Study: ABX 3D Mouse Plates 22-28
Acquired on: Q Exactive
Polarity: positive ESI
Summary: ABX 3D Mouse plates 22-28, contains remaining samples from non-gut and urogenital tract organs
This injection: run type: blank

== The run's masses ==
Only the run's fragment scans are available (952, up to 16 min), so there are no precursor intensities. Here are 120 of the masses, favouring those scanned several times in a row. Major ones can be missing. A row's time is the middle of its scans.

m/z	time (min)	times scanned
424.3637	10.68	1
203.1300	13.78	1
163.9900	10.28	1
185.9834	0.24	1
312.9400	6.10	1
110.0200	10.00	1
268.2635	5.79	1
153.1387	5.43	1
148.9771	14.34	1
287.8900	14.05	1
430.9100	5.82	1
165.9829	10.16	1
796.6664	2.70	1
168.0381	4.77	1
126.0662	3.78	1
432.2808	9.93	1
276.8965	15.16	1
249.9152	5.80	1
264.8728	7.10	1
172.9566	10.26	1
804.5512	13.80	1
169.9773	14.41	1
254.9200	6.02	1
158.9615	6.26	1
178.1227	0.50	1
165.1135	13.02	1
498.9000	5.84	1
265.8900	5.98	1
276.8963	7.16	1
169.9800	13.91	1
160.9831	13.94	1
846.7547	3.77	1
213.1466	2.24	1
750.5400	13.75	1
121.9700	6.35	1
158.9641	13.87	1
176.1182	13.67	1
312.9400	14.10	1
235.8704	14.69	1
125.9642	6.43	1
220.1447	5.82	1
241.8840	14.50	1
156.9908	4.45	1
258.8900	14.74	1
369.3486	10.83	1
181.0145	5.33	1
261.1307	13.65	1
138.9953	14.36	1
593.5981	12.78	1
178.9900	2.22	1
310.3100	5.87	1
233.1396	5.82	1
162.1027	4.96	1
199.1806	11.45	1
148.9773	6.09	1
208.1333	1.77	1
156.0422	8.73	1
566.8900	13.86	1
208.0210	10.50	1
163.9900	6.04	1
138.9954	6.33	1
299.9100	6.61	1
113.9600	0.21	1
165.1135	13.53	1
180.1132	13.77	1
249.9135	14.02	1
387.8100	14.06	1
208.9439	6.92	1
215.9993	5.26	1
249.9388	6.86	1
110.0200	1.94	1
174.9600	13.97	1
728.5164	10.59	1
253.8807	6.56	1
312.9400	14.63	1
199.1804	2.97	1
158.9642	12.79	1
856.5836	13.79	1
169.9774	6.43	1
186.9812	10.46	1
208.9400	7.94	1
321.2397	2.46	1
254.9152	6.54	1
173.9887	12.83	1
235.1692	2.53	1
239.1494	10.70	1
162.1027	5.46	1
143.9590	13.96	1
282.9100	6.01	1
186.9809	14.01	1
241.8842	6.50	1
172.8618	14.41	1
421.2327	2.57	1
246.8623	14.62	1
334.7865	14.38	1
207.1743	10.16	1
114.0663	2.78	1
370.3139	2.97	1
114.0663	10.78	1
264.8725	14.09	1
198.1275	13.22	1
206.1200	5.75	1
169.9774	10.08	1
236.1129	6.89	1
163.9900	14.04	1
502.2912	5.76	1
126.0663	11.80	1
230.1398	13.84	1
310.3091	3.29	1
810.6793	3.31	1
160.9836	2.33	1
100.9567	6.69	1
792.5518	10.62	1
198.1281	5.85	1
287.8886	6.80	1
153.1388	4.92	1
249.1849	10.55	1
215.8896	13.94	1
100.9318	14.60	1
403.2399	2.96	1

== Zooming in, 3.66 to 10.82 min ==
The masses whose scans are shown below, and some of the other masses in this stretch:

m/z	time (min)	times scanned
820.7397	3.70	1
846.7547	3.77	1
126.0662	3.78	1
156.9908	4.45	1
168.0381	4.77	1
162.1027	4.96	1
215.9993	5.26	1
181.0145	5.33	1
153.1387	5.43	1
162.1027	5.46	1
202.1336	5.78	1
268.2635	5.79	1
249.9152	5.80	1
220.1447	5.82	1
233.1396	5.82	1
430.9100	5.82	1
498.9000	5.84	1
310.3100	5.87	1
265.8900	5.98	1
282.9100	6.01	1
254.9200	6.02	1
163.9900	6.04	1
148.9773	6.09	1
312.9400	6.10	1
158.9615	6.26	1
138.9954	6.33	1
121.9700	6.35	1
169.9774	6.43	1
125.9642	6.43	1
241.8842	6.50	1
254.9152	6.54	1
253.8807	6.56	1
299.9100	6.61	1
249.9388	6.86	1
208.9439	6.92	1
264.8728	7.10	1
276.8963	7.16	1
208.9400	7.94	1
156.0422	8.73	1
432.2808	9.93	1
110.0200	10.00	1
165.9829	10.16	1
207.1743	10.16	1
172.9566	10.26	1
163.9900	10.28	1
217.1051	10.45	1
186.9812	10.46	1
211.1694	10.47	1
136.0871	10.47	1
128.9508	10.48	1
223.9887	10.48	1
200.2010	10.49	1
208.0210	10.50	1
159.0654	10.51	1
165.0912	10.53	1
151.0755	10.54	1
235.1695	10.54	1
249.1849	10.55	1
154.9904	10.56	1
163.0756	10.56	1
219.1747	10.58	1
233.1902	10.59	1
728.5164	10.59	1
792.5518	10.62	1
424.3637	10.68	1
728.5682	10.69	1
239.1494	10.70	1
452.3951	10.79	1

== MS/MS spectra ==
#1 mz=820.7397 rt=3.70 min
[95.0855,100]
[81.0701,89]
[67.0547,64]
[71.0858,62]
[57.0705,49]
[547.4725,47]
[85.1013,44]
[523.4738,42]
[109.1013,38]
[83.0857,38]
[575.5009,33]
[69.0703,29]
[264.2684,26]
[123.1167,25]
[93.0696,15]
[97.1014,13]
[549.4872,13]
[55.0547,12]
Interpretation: The ion is C51H98NO6+. Confidence 1.00.
Fragment ions: 575.5009 C37H67O4+; 549.4872 C35H65O4+; 547.4725 C35H63O4+; 523.4738 C33H63O4+; 264.2684 C18H34N+; 123.1167 C9H15+; 109.1013 C8H13+; 97.1014 C7H13+; 95.0855 C7H11+; 93.0696 C7H9+; 85.1013 C6H13+; 83.0857 C6H11+; 81.0701 C6H9+; 71.0858 C5H11+; 69.0703 C5H9+; 67.0547 C5H7+; 57.0705 C4H9+; 55.0547 C4H7+

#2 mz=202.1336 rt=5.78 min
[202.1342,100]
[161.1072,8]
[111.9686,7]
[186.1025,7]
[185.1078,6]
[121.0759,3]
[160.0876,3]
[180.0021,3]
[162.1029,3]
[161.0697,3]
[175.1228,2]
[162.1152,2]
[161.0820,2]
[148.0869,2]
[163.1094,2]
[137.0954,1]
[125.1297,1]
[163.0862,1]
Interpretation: The ion is C12H16N3+. Confidence 0.98.
Fragment ions: 202.1342 precursor; 186.1025 C11H12N3+ loss of CH4; 185.1078 C12H13N2+ loss of NH3; 175.1228 C11H15N2+ loss of HCN; 162.1152 C10H14N2+•; 162.1029 C9H12N3+ loss of C3H4; 161.1072 C10H13N2+ loss of C2H3N; 160.0876 C9H10N3+ loss of C3H6; 148.0869 C8H10N3+ loss of C4H6; 137.0954 C7H11N3+•; 121.0759 C7H9N2+ loss of C5H7N

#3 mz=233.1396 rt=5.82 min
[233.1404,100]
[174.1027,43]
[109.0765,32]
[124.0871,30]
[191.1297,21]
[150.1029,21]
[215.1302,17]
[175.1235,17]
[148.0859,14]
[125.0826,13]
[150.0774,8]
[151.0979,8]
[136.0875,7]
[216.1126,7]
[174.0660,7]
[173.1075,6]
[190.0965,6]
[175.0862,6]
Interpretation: Ion formula probably C12H17N4O+. Confidence 0.78.
Fragment ions: 233.1404 precursor; 216.1126 C12H14N3O+ loss of NH3; 215.1302 C12H15N4+ loss of H2O; 191.1297 C10H15N4+ loss of C2H2O; 190.0965 C10H12N3O+ loss of C2H5N; 175.1235 C11H15N2+ loss of CH2N2O; 175.0862 C10H11N2O+ loss of C2H6N2; 174.1027 C10H12N3+ loss of C2H5NO; 174.0660 C9H8N3O+ loss of C3H9N; 173.1075 C11H13N2+ loss of CH4N2O; 151.0979 C7H11N4+ loss of C5H6O; 150.1029 C8H12N3+ loss of C4H5NO; 136.0875 C7H10N3+ loss of C5H7NO; 125.0826 C5H9N4+; 124.0871 C6H10N3+; 109.0765 C6H9N2+

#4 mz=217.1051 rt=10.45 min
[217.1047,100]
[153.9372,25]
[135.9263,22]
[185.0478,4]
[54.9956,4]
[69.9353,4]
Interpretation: Reads as inorganic or metal-containing ion. A better scan would help confirm this. Confidence 0.77.

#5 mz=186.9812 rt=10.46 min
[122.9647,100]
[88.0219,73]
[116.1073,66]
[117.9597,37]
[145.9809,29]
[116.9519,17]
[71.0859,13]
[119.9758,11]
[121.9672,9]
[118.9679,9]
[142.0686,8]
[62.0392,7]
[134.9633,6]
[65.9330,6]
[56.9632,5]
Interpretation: Reads as inorganic or metal-containing ion. Confidence 0.80.

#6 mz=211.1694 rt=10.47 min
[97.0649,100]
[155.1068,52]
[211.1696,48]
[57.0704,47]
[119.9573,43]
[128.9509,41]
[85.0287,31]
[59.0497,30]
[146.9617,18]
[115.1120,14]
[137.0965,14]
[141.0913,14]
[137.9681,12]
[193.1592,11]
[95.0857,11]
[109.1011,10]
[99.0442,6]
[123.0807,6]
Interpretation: Likely formula C13H22O2 ([M+H]+, ion C13H23O2+). Confidence 0.86.
Fragment ions: 211.1696 precursor; 193.1592 C13H21O+ loss of H2O; 155.1068 C9H15O2+ loss of C4H8; 141.0913 C8H13O2+ loss of C5H10; 137.0965 C9H13O+ loss of C4H10O; 123.0807 C8H11O+ loss of C5H12O; 115.1120 C7H15O+ loss of C6H8O; 109.1011 C8H13+; 99.0442 C5H7O2+; 97.0649 C6H9O+; 95.0857 C7H11+; 85.0287 C4H5O2+; 59.0497 C3H7O+; 57.0704 C4H9+

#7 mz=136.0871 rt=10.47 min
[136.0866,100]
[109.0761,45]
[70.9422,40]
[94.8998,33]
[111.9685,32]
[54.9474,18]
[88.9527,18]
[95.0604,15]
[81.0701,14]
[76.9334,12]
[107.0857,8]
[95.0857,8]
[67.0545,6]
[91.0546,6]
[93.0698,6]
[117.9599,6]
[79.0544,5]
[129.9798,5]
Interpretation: The ion is C7H10N3+.

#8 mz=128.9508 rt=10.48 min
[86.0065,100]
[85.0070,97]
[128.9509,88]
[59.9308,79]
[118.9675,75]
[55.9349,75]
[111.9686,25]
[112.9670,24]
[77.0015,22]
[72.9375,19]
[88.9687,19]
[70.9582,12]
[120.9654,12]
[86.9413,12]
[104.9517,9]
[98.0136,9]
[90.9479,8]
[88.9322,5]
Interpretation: Reads as inorganic or metal-containing ion. Confidence 0.80.

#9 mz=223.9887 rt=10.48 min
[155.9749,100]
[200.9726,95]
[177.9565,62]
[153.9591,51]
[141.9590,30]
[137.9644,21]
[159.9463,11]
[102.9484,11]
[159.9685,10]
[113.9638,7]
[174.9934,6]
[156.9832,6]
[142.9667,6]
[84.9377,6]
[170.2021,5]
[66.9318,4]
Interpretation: Reads as inorganic or metal-containing ion. Confidence 0.80.

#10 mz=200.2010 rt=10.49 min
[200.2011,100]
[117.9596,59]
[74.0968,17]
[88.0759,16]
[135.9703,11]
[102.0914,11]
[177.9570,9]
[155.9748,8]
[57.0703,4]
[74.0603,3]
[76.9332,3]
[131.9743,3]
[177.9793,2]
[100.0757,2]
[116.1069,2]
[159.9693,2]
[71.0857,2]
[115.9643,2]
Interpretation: Likely formula C12H25NO ([M+H]+, ion C12H26NO+).

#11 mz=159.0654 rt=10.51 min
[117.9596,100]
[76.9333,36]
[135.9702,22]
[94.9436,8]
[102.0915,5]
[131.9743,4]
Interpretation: Reads as inorganic or metal-containing ion. Confidence 0.80.

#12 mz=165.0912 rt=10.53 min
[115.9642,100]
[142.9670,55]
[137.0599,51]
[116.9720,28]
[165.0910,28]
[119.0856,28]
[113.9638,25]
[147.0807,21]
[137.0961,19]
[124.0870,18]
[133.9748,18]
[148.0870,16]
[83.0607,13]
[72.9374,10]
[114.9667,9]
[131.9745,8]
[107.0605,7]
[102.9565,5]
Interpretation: Likely formula C10H12O2 ([M+H]+, ion C10H13O2+). Much of the strong signal is not assigned to this ion.

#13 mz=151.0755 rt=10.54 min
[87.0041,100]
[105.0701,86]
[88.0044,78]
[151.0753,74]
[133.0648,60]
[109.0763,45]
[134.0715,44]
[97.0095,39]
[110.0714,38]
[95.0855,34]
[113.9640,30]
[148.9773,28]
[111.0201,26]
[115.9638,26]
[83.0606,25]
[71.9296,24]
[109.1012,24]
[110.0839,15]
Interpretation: Likely formula C9H10O2 ([M+H]+, ion C9H11O2+).

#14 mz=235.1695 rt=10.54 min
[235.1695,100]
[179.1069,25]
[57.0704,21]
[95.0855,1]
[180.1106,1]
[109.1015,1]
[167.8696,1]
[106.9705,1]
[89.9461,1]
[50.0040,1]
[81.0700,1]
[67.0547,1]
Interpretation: [M+H]+ of C15H22O2; a weak lead is 3,5-Ditert-butyl-4-hydroxybenzaldehyde, CC(C)(C)c1cc(C=O)cc(C(C)(C)C)c1O or something close to it. Confidence 0.57.
Fragment ions: 235.1695 precursor; 179.1069 C11H15O2+ loss of C4H8; 109.1015 C8H13+; 95.0855 C7H11+; 57.0704 C4H9+
Ranked candidates for C15H22O2 [M+H]+: 3,5-Ditert-butyl-4-hydroxybenzaldehyde, CC(C)(C)c1cc(C=O)cc(C(C)(C)C)c1O: 0.43; 3,5-Di-tert-butylsalicylaldehyde, CC(C)(C)c1cc(C=O)c(O)c(C(C)(C)C)c1: 0.06; other: 0.51

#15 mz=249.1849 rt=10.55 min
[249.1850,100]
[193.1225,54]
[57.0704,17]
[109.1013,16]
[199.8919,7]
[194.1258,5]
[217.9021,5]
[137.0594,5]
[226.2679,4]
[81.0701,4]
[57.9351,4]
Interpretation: [M+H]+ of C16H24O2; a weak lead is 3',5'-Bis(tert-butyl)-4'-hydroxyacetophenone, CC(=O)c1cc(C(C)(C)C)c(O)c(C(C)(C)C)c1 or something close to it. Confidence 0.68.
Fragment ions: 249.1850 precursor; 193.1225 C12H17O2+ loss of C4H8; 137.0594 C8H9O2+; 109.1013 C8H13+; 81.0701 C6H9+; 57.0704 C4H9+
Ranked candidates for C16H24O2 [M+H]+: 3',5'-Bis(tert-butyl)-4'-hydroxyacetophenone, CC(=O)c1cc(C(C)(C)C)c(O)c(C(C)(C)C)c1: 0.38; 1-(3,5-ditert-butyl-2-hydroxyphenyl)ethanone, CC(=O)c1cc(C(C)(C)C)cc(C(C)(C)C)c1O: 0.03; 7-tert-butyl-2,2,8-trimethyl-3,4-dihydrochromen-6-ol, Cc1c2c(cc(O)c1C(C)(C)C)CCC(C)(C)O2: 0.03; other: 0.56

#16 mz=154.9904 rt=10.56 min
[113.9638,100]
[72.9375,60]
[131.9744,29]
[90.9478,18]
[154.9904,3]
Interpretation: Reads as inorganic or metal-containing ion. Confidence 0.80.

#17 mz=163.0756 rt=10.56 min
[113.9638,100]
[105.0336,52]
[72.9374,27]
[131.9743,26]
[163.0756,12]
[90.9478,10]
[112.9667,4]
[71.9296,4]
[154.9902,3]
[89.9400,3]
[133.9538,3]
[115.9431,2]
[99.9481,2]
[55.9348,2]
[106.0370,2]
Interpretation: The ion is C10H11O2+. Much of the strong signal is not assigned to this ion.

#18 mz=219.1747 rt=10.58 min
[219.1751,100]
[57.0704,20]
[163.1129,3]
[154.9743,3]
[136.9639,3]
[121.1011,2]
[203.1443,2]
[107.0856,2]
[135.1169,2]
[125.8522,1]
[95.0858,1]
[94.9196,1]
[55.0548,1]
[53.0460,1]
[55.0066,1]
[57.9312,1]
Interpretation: Likely formula C15H22O ([M+H]+, ion C15H23O+). A better scan would help confirm this. Confidence 0.80.
Fragment ions: 219.1751 precursor; 135.1169 C10H15+ loss of C5H8O; 121.1011 C9H13+ loss of C6H10O; 107.0856 C8H11+; 95.0858 C7H11+; 57.0704 C4H9+; 55.0548 C4H7+
Ranked candidates for C15H22O [M+H]+: 3,5-Di-tert-butylbenzaldehyde, CC(C)(C)c1cc(C=O)cc(C(C)(C)C)c1: 0.20; C=C1C=C(C(C)(C)C)C(=O)C(C(C)(C)C)=C1: 0.09; other: 0.71

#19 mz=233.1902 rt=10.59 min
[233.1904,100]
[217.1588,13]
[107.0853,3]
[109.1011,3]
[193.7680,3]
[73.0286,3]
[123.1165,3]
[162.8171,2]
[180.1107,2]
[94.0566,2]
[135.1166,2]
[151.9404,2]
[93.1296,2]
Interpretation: Likely formula C16H24O ([M+H]+, ion C16H25O+). Confidence 0.81.
Fragment ions: 233.1904 precursor; 217.1588 C15H21O+ loss of CH4; 135.1166 C10H15+ loss of C6H10O; 123.1165 C9H15+; 109.1011 C8H13+; 107.0853 C8H11+
Ranked candidates for C16H24O [M+H]+: 1-(2,6,6-Trimethyl-2-cyclohexen-1-yl)-1,6-heptadien-3-one, C=CCCC(=O)C=CC1C(C)=CCCC1(C)C: 0.38; 1-(1,2,3-trimethylcyclohex-2-en-1-yl)hepta-1,6-dien-3-one, C=CCCC(=O)C=CC1(C)CCCC(C)=C1C: 0.07; CC(=O)C1CC=C(C2CC=C(C)C2(C)C)CC1: 0.07; other: 0.48

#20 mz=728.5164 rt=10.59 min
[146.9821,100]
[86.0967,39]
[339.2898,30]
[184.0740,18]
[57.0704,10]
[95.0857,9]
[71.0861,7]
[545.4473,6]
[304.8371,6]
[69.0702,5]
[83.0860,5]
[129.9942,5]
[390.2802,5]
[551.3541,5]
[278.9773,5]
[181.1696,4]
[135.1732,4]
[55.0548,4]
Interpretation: Best formula C38H76NO8P as [M+Na]+; not identified further.
Fragment ions: 390.2802 C27H36NO+; 339.2898 C21H39O3+; 146.9821 C2H5NaO4P+; 95.0857 C7H11+; 86.0967 C5H12N+; 83.0860 C6H11+; 71.0861 C5H11+; 69.0702 C5H9+; 57.0704 C4H9+; 55.0548 C4H7+

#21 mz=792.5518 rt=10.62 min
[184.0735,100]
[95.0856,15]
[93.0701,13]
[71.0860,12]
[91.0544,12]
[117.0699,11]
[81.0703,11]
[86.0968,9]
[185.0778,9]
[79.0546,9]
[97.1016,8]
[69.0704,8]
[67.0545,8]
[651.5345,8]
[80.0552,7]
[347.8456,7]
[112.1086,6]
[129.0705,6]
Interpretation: Ion formula probably C45H79NO8P+. Confidence 0.85.
Fragment ions: 651.5345 C43H71O4+; 184.0735 C5H15NO4P+; 129.0705 C10H9+; 117.0699 C9H9+; 97.1016 C7H13+; 95.0856 C7H11+; 93.0701 C7H9+; 91.0544 C7H7+; 86.0968 C5H12N+; 81.0703 C6H9+; 79.0546 C6H7+; 71.0860 C5H11+; 69.0704 C5H9+; 67.0545 C5H7+

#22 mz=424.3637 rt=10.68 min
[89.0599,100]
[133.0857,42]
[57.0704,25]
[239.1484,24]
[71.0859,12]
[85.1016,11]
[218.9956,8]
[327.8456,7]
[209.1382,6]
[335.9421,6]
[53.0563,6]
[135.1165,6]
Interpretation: Laureth-5, CCCCCCCCCCCCOCCOCCOCCOCCOCCO or a close isomer (C22H46O6, [M+NH4]+). Confidence 0.90.
Fragment ions: 239.1484 C10H23O6+; 209.1382 C9H21O5+; 135.1165 C10H15+; 85.1016 C6H13+; 71.0859 C5H11+; 57.0704 C4H9+
Ranked candidates for C22H46O6 [M+NH4]+: Laureth-5, CCCCCCCCCCCCOCCOCCOCCOCCOCCO: 0.44; CCCCCC(C)CCCCCOCCOCCOCCOCCOCCO: 0.07; CCCCCCCCC(C)CCOCCOCCOCCOCCOCCO: 0.06; CCCCCCC(C)CCCCOCCOCCOCCOCCOCCO: 0.03; other: 0.40

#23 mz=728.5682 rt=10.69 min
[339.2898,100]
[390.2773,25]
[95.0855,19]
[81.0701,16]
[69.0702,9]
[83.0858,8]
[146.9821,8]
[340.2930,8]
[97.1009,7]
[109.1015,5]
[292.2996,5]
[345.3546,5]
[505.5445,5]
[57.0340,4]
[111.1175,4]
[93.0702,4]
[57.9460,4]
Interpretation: No confident formula. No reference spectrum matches.

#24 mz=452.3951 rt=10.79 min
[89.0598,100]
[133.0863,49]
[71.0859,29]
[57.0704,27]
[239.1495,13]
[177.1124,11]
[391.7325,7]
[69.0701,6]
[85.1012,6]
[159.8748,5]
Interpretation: Likely formula C24H50O6 ([M+NH4]+, ion C24H54NO6+). Confidence 0.97.
Fragment ions: 239.1495 C10H23O6+; 85.1012 C6H13+; 71.0859 C5H11+; 69.0701 C5H9+; 57.0704 C4H9+
Ranked candidates for C24H50O6 [M+NH4]+: CCCCCCCCCCCCCCOCCOCCOCCOCCOCCO: 0.54; other: 0.46

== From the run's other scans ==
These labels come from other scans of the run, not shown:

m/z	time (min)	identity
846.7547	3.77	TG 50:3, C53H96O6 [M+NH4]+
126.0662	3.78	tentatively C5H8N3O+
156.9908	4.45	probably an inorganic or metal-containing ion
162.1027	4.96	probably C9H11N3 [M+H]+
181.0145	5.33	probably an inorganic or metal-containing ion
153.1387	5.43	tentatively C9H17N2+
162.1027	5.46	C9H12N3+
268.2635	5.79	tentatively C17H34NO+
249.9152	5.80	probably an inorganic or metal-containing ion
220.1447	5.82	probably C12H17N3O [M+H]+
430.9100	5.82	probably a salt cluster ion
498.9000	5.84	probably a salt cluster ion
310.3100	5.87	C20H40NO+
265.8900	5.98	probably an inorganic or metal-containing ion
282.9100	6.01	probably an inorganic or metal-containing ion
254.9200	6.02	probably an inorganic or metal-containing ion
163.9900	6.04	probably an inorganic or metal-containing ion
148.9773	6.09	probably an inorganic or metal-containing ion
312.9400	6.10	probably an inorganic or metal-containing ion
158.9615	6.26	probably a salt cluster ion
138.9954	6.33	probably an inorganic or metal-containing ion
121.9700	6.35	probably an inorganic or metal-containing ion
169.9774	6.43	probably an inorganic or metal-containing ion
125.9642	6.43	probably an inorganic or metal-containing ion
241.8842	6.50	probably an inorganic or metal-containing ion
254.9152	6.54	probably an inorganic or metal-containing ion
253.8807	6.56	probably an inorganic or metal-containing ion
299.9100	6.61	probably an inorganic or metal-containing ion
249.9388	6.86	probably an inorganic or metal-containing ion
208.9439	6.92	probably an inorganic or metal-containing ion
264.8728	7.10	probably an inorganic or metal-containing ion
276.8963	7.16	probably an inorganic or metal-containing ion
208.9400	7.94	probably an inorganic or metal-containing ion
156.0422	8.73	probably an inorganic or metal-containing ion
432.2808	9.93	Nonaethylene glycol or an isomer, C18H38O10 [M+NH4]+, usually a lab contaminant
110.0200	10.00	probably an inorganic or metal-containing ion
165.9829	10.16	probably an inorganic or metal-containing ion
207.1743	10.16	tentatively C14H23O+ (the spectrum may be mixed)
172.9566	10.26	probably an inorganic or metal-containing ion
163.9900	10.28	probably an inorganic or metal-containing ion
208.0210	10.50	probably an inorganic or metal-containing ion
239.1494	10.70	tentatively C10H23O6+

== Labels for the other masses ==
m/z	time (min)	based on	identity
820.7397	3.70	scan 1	C51H98NO6+
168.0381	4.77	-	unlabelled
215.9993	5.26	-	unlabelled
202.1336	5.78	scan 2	C12H16N3+
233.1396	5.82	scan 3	tentatively C12H17N4O+
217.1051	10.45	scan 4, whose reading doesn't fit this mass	unlabelled
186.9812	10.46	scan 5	probably an inorganic or metal-containing ion
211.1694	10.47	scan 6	probably C13H22O2 [M+H]+
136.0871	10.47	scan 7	probably C7H10N3+
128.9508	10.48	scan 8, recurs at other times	probably an inorganic or metal-containing ion (perhaps background, or a peak's tail)
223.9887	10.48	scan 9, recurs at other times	probably an inorganic or metal-containing ion (perhaps background, or a peak's tail)
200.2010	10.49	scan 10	probably C12H25NO [M+H]+
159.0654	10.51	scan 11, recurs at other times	probably an inorganic or metal-containing ion (perhaps background, or a peak's tail)
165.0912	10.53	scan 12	probably C10H12O2 [M+H]+ (the spectrum may be mixed)
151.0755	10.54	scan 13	probably C9H10O2 [M+H]+
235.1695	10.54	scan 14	tentatively 3,5-Ditert-butyl-4-hydroxybenzaldehyde or an isomer, C15H22O2 [M+H]+, usually a lab contaminant
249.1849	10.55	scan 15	tentatively 3',5'-Bis(tert-butyl)-4'-hydroxyacetophenone or an isomer, C16H24O2 [M+H]+, usually a lab contaminant
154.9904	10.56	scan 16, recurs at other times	probably an inorganic or metal-containing ion (perhaps background, or a peak's tail)
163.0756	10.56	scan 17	probably C10H11O2+ (the spectrum may be mixed)
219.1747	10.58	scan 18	probably C15H22O [M+H]+
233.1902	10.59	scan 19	probably C16H24O [M+H]+
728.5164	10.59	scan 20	probably C38H76NO8P [M+Na]+
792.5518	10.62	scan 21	tentatively C45H79NO8P+
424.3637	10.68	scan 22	Laureth-5 or an isomer, C22H46O6 [M+NH4]+, usually a lab contaminant
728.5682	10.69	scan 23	unlabelled
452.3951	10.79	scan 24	probably C24H50O6 [M+NH4]+